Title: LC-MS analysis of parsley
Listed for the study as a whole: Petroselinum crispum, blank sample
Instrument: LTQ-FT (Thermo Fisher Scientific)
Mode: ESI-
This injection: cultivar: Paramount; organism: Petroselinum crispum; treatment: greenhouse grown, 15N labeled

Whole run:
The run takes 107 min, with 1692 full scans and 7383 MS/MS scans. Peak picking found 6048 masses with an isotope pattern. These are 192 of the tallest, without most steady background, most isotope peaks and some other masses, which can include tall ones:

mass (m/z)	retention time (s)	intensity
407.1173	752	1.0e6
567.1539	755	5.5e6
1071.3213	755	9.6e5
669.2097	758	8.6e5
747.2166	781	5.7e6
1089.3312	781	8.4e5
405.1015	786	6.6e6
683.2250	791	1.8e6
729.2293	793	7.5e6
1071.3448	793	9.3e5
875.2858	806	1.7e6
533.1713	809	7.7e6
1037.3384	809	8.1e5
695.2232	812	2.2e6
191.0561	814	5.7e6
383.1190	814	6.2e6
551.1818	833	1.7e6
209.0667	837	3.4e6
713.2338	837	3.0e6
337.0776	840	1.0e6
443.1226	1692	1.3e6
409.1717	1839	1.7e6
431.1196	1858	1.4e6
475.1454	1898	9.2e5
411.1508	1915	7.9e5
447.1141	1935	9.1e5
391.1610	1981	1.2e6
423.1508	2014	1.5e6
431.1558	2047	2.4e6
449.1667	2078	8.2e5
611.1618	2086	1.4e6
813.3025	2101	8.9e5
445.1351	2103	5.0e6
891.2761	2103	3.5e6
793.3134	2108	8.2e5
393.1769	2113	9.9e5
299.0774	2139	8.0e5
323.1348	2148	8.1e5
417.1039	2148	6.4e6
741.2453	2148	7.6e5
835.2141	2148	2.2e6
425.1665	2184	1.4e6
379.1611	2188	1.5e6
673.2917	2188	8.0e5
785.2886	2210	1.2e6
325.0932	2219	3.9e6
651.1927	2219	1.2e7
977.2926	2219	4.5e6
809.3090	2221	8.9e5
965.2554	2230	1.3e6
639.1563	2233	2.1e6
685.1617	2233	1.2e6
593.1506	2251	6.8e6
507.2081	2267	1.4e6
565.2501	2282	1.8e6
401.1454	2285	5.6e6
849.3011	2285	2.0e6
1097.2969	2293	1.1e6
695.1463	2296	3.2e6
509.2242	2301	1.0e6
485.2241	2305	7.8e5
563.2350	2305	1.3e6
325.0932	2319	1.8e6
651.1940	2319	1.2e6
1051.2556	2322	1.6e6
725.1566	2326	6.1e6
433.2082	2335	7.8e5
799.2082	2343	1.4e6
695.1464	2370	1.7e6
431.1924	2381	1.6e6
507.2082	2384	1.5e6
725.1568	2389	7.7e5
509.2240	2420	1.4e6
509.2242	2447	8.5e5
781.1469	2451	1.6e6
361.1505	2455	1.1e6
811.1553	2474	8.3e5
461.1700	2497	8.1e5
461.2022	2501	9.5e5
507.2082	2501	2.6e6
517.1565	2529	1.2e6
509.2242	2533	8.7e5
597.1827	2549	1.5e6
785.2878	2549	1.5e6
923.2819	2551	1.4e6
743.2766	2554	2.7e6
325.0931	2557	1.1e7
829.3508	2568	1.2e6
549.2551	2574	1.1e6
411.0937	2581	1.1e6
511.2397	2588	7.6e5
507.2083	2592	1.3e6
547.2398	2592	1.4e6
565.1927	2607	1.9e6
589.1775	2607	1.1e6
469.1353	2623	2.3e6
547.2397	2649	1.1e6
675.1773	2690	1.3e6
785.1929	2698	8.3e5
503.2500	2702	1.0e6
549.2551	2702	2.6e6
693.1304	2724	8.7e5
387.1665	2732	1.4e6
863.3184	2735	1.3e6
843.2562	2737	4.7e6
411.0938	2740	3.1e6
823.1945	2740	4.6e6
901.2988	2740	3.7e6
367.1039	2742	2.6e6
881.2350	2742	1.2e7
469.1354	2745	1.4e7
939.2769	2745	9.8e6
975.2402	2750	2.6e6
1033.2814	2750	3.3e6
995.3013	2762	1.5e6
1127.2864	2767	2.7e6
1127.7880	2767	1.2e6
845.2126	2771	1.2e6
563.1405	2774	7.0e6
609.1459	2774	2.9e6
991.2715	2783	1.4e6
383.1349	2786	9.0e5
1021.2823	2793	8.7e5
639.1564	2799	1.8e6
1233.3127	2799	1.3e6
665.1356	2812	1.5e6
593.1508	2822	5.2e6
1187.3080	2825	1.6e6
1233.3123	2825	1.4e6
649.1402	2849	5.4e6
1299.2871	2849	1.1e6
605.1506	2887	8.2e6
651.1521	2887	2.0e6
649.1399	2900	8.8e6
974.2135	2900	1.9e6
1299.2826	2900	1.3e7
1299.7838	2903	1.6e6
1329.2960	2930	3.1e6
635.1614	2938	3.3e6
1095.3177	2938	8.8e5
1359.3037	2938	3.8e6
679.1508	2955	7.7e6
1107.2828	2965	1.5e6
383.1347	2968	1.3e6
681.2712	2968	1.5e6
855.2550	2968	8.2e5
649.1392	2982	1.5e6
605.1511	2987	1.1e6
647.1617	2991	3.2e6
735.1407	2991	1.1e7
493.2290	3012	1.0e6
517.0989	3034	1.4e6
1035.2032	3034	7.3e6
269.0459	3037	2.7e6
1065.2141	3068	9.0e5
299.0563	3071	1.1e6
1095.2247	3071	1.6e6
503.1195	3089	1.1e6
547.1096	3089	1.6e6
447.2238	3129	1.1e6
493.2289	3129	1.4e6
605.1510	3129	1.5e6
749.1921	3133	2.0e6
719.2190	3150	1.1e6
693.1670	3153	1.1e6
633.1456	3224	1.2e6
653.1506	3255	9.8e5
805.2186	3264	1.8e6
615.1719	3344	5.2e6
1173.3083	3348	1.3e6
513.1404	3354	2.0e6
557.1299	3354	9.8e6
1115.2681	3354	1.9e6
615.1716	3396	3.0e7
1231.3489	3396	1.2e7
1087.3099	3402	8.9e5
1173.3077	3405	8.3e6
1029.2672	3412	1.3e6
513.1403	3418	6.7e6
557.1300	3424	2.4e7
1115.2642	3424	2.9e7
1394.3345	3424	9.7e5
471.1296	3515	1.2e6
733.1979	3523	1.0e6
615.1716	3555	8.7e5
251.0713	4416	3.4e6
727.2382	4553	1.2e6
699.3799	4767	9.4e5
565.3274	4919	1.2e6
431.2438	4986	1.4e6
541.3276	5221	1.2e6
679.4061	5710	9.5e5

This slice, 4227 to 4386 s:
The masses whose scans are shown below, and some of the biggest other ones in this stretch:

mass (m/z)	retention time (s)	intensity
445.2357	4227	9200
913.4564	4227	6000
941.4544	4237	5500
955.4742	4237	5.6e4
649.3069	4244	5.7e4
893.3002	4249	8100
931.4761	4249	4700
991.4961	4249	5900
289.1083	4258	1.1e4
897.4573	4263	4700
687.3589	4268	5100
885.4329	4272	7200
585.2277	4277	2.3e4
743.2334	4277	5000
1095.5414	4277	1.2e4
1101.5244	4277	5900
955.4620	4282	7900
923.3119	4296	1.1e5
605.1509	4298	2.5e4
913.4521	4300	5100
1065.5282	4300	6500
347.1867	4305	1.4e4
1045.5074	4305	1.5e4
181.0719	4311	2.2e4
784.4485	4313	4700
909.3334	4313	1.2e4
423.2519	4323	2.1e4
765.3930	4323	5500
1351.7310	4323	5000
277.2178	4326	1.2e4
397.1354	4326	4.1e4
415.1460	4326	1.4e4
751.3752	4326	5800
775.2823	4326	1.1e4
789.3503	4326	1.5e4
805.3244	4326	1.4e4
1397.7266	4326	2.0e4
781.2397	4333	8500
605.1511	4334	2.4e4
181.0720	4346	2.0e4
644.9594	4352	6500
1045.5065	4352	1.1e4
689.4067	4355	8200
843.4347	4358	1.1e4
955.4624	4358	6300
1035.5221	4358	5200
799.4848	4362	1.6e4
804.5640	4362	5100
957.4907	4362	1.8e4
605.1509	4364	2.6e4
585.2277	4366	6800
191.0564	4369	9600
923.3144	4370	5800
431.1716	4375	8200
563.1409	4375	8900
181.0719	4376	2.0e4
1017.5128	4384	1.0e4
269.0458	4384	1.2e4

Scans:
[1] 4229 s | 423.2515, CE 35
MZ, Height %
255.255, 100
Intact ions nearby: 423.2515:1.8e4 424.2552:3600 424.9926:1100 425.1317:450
Tentative composition C20H40O7P-. A better scan would help confirm this.

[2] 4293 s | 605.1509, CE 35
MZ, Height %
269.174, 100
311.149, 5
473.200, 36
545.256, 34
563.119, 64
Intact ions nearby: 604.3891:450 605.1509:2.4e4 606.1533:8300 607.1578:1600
Tentative composition C28H29O15-. A better scan would help confirm this. Some main peaks are unassigned, so the spectrum may be mixed.

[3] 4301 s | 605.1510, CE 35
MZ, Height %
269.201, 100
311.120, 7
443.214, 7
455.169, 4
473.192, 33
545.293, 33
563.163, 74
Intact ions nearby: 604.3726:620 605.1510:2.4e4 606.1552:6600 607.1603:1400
Tentative composition C28H29O15-. A better scan would help confirm this. Some main peaks are unassigned, so the spectrum may be mixed.

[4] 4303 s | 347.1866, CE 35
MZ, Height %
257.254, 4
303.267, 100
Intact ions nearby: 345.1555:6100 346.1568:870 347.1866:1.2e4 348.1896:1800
Ion formula C20H27O5-; adduct and structure open. A better scan would help confirm this. Some main peaks are unassigned, so the spectrum may be mixed.

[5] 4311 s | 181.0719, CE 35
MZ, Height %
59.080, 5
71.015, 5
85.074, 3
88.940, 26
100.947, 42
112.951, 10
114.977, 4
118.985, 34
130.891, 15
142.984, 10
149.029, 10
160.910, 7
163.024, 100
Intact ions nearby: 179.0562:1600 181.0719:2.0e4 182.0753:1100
Tentative composition C6H13O6-. A better scan would help confirm this. Some main peaks are unassigned, so the spectrum may be mixed.

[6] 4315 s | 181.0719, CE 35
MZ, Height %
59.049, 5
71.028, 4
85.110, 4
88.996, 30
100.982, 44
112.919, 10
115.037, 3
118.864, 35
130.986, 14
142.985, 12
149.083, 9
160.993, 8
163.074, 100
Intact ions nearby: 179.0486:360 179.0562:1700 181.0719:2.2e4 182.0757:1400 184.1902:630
Tentative composition C6H13O6-. Some main peaks are unassigned, so the spectrum may be mixed.

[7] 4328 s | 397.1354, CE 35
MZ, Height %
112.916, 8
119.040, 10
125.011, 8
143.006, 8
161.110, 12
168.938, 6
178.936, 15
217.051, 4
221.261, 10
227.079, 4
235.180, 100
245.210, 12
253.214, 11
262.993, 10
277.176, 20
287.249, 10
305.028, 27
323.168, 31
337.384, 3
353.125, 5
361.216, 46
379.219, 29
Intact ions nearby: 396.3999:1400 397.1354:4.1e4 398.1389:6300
Tentative composition C15H25O12-. A better scan would help confirm this. Some main peaks are unassigned, so the spectrum may be mixed.

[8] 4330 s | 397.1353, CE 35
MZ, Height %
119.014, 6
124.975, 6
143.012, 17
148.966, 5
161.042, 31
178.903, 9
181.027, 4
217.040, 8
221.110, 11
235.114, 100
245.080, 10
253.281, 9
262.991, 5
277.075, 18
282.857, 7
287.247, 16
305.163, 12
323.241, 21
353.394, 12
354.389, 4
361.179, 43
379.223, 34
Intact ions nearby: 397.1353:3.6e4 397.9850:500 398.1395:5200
Tentative composition C15H25O12-. A better scan would help confirm this. Some main peaks are unassigned, so the spectrum may be mixed.

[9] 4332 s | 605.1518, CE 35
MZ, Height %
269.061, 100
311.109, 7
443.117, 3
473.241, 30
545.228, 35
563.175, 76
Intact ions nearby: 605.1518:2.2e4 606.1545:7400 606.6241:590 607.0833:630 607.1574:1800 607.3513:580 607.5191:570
Tentative composition C28H29O15-. A better scan would help confirm this. Some main peaks are unassigned, so the spectrum may be mixed.

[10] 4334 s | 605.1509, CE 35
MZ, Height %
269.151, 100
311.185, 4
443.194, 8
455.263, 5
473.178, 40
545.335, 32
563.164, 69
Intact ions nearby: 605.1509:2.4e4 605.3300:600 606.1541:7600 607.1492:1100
Tentative composition C28H29O15-. A better scan would help confirm this. Some main peaks are unassigned, so the spectrum may be mixed.

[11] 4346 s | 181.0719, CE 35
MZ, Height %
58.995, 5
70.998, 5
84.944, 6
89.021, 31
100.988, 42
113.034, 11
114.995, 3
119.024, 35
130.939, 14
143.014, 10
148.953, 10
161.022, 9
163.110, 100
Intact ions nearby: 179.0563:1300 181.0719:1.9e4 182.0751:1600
Tentative composition C6H13O6-. Some main peaks are unassigned, so the spectrum may be mixed.

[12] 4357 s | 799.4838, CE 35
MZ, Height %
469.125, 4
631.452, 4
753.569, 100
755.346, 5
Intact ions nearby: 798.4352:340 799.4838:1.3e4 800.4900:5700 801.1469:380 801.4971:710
Tentative composition C42H71O14-. Some main peaks are unassigned, so the spectrum may be mixed.

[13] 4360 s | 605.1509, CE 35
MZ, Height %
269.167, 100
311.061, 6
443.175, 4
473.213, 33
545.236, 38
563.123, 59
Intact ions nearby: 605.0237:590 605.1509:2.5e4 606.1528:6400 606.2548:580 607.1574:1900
Tentative composition C28H29O15-. A better scan would help confirm this. Some main peaks are unassigned, so the spectrum may be mixed.

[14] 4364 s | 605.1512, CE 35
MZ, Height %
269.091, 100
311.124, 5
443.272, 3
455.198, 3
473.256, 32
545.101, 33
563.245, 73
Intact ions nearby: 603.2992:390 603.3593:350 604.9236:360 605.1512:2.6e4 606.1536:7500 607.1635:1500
Tentative composition C28H29O15-. A better scan would help confirm this. Some main peaks are unassigned, so the spectrum may be mixed.

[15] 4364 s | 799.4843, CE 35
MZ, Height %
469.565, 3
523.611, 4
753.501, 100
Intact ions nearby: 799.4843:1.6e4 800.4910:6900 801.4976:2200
Tentative composition C42H71O14-. Some main peaks are unassigned, so the spectrum may be mixed.

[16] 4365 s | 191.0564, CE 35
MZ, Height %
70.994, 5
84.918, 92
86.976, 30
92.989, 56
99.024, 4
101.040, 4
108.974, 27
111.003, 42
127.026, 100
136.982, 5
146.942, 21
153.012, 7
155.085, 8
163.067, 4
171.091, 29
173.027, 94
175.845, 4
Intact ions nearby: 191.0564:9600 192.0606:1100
Tentative composition C7H11O6-. A better scan would help confirm this. Some main peaks are unassigned, so the spectrum may be mixed.

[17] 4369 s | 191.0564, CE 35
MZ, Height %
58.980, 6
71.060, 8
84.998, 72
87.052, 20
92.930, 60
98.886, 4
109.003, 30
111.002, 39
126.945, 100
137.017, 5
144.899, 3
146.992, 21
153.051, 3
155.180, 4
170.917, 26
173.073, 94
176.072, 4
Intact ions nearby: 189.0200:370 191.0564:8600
Tentative composition C7H11O6-. A better scan would help confirm this. Some main peaks are unassigned, so the spectrum may be mixed.

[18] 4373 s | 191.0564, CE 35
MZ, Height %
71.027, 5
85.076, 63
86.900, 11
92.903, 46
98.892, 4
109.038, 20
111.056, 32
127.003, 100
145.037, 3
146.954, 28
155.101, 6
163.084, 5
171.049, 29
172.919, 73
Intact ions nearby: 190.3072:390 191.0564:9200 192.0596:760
Tentative composition C7H11O6-. A better scan would help confirm this. Some main peaks are unassigned, so the spectrum may be mixed.

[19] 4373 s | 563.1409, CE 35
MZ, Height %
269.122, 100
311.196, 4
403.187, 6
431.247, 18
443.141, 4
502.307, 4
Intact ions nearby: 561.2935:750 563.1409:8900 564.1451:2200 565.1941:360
Ion formula C26H27O14-; adduct and structure open. A better scan would help confirm this.

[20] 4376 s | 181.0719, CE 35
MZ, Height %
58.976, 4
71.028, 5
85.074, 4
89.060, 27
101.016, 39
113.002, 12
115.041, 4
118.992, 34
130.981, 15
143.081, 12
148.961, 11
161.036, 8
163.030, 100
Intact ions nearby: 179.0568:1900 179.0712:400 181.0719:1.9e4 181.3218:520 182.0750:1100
Tentative composition C6H13O6-. Some main peaks are unassigned, so the spectrum may be mixed.

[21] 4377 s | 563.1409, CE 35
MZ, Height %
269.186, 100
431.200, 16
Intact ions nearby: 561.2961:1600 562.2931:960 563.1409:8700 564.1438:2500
Tentative composition C26H27O14-. A better scan would help confirm this. Some main peaks are unassigned, so the spectrum may be mixed.

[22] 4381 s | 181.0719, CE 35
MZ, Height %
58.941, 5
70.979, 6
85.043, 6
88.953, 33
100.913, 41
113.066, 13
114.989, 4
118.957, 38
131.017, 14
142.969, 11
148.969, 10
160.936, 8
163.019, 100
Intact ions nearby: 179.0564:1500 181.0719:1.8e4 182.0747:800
Tentative composition C6H13O6-. A better scan would help confirm this. Some main peaks are unassigned, so the spectrum may be mixed.

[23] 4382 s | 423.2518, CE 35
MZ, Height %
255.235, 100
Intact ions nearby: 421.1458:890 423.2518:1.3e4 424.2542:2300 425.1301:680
Tentative composition C20H40O7P-.

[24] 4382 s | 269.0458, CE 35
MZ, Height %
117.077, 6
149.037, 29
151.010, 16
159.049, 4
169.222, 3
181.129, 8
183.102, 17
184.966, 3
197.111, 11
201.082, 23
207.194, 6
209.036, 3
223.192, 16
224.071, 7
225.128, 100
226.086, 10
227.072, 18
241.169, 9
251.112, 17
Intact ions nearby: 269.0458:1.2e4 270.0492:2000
Tentative composition C15H9O5-. May be an in-source fragment. Some main peaks are unassigned, so the spectrum may be mixed.

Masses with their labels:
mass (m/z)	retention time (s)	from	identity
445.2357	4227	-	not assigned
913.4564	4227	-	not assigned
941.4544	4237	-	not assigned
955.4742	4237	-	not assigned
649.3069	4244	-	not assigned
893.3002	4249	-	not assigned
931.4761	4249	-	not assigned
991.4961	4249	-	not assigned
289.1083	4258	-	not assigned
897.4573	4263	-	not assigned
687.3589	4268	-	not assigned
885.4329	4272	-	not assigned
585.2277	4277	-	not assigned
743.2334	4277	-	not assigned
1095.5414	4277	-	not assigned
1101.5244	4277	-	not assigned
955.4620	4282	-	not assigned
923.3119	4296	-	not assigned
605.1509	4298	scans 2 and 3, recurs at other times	tentatively C28H29O15- (the spectrum may be mixed) (perhaps background, or a peak's tail)
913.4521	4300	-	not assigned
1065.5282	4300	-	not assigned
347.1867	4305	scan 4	probably C20H27O5- (the spectrum may be mixed)
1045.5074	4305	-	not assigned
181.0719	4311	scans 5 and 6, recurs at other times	tentatively C6H13O6- (the spectrum may be mixed) (perhaps background, or a peak's tail)
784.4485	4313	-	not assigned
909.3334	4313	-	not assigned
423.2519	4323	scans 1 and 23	tentatively C20H40O7P-
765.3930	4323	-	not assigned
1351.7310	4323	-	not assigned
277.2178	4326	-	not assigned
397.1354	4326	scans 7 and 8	tentatively C15H25O12- (the spectrum may be mixed)
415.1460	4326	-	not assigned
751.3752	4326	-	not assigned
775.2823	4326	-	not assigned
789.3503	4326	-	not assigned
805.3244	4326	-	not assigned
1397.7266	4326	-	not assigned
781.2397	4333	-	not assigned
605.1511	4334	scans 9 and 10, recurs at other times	tentatively C28H29O15- (the spectrum may be mixed) (perhaps background, or a peak's tail)
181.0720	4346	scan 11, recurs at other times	tentatively C6H13O6- (the spectrum may be mixed) (perhaps background, or a peak's tail)
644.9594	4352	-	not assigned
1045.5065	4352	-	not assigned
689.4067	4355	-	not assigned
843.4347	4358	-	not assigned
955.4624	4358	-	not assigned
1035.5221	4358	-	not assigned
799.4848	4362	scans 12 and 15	tentatively C42H71O14- (the spectrum may be mixed)
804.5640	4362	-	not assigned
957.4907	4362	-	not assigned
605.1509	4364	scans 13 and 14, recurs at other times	tentatively C28H29O15- (the spectrum may be mixed) (perhaps background, or a peak's tail)
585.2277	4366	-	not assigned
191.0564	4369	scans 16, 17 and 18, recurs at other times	tentatively C7H11O6- (the spectrum may be mixed) (perhaps background, or a peak's tail)
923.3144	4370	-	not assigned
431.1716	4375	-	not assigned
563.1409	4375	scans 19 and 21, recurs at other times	probably C26H27O14- (perhaps background, or a peak's tail)
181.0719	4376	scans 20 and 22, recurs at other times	tentatively C6H13O6- (the spectrum may be mixed) (perhaps background, or a peak's tail)
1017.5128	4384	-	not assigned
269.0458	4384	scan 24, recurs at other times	tentatively C15H9O5- (the spectrum may be mixed) (perhaps background, or a peak's tail)